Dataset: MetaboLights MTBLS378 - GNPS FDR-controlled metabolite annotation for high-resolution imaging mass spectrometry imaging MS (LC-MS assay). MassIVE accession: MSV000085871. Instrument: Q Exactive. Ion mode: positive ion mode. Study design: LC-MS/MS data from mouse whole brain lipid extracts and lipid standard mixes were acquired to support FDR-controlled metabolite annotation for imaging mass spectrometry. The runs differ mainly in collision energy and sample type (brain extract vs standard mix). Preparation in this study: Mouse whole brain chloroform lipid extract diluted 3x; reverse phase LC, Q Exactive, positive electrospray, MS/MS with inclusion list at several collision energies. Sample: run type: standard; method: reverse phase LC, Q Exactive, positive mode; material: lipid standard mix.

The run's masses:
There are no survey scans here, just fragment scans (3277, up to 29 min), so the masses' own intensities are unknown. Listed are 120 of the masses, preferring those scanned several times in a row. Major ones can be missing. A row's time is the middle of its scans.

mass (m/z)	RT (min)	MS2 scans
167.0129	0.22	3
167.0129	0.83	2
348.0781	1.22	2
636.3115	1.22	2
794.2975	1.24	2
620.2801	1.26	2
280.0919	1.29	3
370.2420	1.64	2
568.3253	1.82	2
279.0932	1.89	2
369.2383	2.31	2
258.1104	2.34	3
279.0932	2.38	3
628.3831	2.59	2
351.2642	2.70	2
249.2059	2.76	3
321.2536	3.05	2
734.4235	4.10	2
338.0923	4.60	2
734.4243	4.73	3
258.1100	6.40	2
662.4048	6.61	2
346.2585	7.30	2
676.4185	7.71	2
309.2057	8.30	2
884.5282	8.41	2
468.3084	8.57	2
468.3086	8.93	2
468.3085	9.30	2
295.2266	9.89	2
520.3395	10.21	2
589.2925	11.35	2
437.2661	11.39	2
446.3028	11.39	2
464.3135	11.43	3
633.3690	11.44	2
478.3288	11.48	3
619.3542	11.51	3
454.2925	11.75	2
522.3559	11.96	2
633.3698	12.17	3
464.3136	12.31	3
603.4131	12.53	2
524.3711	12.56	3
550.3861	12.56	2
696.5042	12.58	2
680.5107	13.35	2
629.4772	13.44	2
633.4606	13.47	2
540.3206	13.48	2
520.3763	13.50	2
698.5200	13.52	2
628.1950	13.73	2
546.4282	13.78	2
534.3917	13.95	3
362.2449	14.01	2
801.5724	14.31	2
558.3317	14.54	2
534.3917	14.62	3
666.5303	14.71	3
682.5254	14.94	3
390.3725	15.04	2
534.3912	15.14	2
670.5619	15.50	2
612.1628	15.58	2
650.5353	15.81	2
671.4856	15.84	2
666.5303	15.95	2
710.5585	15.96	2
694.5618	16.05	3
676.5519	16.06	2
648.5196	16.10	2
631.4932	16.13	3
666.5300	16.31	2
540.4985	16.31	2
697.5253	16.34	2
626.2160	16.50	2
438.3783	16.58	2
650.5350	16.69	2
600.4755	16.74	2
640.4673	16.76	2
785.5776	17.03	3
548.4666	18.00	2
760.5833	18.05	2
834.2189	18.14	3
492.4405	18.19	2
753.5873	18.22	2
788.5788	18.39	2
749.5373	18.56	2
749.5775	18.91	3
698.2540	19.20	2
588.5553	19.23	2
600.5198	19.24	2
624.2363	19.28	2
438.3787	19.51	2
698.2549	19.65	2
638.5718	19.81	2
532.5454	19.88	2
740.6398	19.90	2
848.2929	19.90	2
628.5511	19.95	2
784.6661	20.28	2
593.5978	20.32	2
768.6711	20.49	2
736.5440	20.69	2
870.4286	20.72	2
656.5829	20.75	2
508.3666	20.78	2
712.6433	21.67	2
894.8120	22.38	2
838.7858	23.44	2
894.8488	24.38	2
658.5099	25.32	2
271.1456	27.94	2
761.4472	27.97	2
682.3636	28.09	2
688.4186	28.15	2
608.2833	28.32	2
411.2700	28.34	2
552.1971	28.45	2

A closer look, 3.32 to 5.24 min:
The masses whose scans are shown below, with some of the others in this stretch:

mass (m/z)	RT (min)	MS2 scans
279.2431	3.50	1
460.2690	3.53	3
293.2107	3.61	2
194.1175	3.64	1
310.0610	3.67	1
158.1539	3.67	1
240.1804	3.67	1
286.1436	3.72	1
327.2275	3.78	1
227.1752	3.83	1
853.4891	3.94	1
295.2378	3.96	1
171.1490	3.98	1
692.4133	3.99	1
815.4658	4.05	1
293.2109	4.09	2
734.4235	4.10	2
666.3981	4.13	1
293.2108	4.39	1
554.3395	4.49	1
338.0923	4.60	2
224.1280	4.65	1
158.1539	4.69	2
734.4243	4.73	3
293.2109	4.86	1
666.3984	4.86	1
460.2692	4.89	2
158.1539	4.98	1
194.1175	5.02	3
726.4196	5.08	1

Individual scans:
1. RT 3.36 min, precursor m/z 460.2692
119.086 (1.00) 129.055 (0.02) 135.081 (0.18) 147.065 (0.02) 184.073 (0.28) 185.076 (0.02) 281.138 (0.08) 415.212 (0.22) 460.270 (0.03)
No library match. Formula candidates: C26H38NO6+, score 0.89. Assuming C26H38NO6+: assigned product ions: 415.212 C24H31O6+, 281.138 C15H21O5+, 135.081 C9H11O+, 119.086 C9H11+. Precursor loses C2H7N to 415.212.

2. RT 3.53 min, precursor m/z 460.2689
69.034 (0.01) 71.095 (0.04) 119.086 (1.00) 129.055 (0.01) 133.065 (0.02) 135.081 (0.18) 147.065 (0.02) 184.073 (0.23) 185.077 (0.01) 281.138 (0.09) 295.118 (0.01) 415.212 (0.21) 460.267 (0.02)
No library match. Formula candidates: C26H38NO6+, score 0.84. Assuming C26H38NO6+: assigned product ions: 415.212 C24H31O6+, 281.138 C15H21O5+, 135.081 C9H11O+, 119.086 C9H11+. Precursor loses C2H7N to 415.212.

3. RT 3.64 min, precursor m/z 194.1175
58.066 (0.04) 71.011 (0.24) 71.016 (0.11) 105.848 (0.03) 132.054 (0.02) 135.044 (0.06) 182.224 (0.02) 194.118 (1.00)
Best ion formula, uncertain: C11H16NO2+.

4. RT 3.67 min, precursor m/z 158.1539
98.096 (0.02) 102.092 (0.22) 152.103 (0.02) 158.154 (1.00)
Ion C9H20NO+, likely [M+H]+ of C9H19NO; structure open.
Peak formulas, by exact mass:
  98.096 C6H12N+
  102.092 C5H12NO+
  158.154 C9H20NO+ (precursor)

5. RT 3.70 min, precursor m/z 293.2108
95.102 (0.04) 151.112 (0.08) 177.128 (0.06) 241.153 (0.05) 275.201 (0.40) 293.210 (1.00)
Ion C18H29O3+, likely [M+H]+ of C18H28O3; structure open.
Peak formulas, by exact mass:
  151.112 C10H15O+
  177.128 C12H17O+
  275.201 C18H27O2+
  293.210 C18H29O3+ (precursor)

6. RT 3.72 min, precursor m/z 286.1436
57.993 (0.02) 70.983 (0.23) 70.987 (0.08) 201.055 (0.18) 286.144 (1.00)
Best ion formula, uncertain: C17H20NO3+.

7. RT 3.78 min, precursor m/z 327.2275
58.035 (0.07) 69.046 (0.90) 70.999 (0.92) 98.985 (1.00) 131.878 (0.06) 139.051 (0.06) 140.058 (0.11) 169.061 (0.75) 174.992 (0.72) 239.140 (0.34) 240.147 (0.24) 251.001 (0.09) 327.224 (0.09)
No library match. No formula scored well. Fragments with one fitting formula: 169.061 C7H9N2O3+, 139.051 C6H7N2O2+, 69.046 C3H5N2+.

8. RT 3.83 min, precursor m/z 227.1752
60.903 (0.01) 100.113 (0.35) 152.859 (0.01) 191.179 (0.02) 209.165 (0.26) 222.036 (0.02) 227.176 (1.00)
Ion C12H23N2O2+, likely [M+H]+ of C12H22N2O2; structure open.
Peak formulas, by exact mass:
  100.113 C6H14N+
  209.165 C12H21N2O+
  227.176 C12H23N2O2+ (precursor)

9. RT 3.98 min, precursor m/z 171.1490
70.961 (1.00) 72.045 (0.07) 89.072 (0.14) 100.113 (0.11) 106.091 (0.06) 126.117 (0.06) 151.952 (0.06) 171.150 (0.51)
Composition C9H19N2O+; not identified further. This scan alone may not settle the call. Some main peaks are unassigned, so the spectrum may be mixed.

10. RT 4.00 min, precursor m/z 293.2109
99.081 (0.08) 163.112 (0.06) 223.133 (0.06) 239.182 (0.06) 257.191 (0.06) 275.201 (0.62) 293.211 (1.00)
Ion C18H29O3+, likely [M+H]+ of C18H28O3; structure open.
Peak formulas, by exact mass:
  99.081 C6H11O+
  163.112 C11H15O+
  223.133 C13H19O3+
  257.191 C18H25O+
  275.201 C18H27O2+
  293.211 C18H29O3+ (precursor)

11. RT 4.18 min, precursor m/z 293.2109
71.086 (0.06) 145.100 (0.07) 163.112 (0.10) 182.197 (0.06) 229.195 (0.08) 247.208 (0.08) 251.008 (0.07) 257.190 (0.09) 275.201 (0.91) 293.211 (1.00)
Ion C18H29O3+, likely [M+H]+ of C18H28O3; structure open.
Peak formulas, by exact mass:
  71.086 C5H11+
  163.112 C11H15O+
  229.195 C17H25+
  257.190 C18H25O+
  275.201 C18H27O2+
  293.211 C18H29O3+ (precursor)
Structure candidates for C18H28O3 [M+H]+, most likely first:
  0.08 FA 18:4+1O, CCC=CCC1C(=O)C=CC1CCCCCCCC(=O)O
  0.92 none of these

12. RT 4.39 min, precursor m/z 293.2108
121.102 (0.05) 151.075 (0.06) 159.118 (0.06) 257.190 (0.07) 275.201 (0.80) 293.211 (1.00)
Ion C18H29O3+, likely [M+H]+ of C18H28O3; structure open.
Peak formulas, by exact mass:
  121.102 C9H13+
  151.075 C9H11O2+
  159.118 C12H15+
  257.190 C18H25O+
  275.201 C18H27O2+
  293.211 C18H29O3+ (precursor)
Structure candidates for C18H28O3 [M+H]+, most likely first:
  0.12 FA 18:4+1O, CCC=CCC1C(=O)C=CC1CCCCCCCC(=O)O
  0.07 8-[3-oxo-2-[(E)-pent-2-enyl]cyclopenten-1-yl]octanoic acid, CCC=CCC1=C(CCCCCCCC(=O)O)CCC1=O
  0.05 CC1C=CC2CCCCC2C1CCC1CC(O)CC(=O)O1
  0.76 none of these

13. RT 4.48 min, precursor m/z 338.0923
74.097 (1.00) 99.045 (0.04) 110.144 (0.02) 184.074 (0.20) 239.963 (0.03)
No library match. No formula scored well. Fragments with one fitting formula: 74.097 C4H12N+.

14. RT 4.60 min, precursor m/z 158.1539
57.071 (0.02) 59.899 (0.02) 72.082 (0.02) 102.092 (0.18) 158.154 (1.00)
Ion C9H20NO+, likely [M+H]+ of C9H19NO; structure open.
Peak formulas, by exact mass:
  57.071 C4H9+
  72.082 C4H10N+
  102.092 C5H12NO+
  158.154 C9H20NO+ (precursor)

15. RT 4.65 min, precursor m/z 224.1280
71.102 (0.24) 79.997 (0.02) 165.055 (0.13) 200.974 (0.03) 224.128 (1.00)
Composition C12H18NO3+; not identified further. This scan alone may not settle the call.

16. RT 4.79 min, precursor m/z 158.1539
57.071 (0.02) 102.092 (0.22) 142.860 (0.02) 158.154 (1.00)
Ion C9H20NO+, likely [M+H]+ of C9H19NO; structure open.
Peak formulas, by exact mass:
  57.071 C4H9+
  102.092 C5H12NO+
  158.154 C9H20NO+ (precursor)
Structure candidates for C9H19NO [M+H]+, most likely first:
  0.15 N-tert-butyl-2,2-dimethylpropanamide, CC(C)(C)NC(=O)C(C)(C)C
  0.06 3-(tert-butylamino)pentan-2-one, CCC(NC(C)(C)C)C(C)=O
  0.79 none of these

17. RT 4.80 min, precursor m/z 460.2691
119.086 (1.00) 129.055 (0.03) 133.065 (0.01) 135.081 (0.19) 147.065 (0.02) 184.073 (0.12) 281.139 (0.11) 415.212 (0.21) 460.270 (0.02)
Precursor ion composition C26H38NO6+; no structure assigned.
Peak formulas, by exact mass:
  119.086 C9H11+
  135.081 C9H11O+
  281.139 C15H21O5+
  415.212 C24H31O6+
  460.270 C26H38NO6+ (precursor)

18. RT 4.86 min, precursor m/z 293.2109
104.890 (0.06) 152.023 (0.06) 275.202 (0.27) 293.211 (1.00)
Composition C18H29O3+; not identified further.
Peak formulas, by exact mass:
  275.202 C18H27O2+
  293.211 C18H29O3+ (precursor)

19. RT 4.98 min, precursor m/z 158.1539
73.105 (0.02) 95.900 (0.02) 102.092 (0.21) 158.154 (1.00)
Ion C9H20NO+, likely [M+H]+ of C9H19NO; structure open.
Peak formulas, by exact mass:
  102.092 C5H12NO+
  158.154 C9H20NO+ (precursor)

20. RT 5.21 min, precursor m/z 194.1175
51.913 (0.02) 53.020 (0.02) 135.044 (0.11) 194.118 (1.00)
Composition C11H16NO2+; not identified further.
Peak formulas, by exact mass:
  135.044 C8H7O2+
  194.118 C11H16NO2+ (precursor)

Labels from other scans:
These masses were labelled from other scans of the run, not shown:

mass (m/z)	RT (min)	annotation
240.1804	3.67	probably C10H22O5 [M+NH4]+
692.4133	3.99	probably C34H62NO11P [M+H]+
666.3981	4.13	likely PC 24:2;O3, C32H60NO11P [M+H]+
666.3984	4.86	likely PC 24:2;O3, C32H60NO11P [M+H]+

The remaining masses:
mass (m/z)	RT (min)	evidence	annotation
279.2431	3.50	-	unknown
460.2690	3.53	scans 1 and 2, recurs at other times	unknown (perhaps background, or a peak's tail)
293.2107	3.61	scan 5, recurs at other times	probably C18H28O3 [M+H]+ (perhaps background, or a peak's tail)
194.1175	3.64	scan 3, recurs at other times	tentatively C11H16NO2+ (perhaps background, or a peak's tail)
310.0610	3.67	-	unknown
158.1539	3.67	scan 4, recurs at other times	probably C9H19NO [M+H]+ (perhaps background, or a peak's tail)
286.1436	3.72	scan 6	tentatively C17H20NO3+
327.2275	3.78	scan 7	unknown
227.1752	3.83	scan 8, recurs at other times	probably C12H22N2O2 [M+H]+ (perhaps background, or a peak's tail)
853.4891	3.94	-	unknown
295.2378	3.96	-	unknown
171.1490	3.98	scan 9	probably C9H19N2O+ (the spectrum may be mixed)
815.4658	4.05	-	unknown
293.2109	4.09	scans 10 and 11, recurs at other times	probably C18H28O3 [M+H]+ (perhaps background, or a peak's tail)
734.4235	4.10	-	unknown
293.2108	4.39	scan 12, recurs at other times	probably C18H28O3 [M+H]+ (perhaps background, or a peak's tail)
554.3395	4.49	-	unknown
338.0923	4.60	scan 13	unknown
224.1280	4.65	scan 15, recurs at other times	probably C12H18NO3+ (perhaps background, or a peak's tail)
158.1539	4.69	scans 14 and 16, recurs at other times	probably C9H19NO [M+H]+ (perhaps background, or a peak's tail)
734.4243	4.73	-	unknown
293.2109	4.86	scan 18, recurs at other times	C18H29O3+ (perhaps background, or a peak's tail)
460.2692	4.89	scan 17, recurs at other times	C26H38NO6+ (perhaps background, or a peak's tail)
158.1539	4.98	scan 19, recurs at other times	probably C9H19NO [M+H]+ (perhaps background, or a peak's tail)
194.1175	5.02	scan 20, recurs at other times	C11H16NO2+ (perhaps background, or a peak's tail)
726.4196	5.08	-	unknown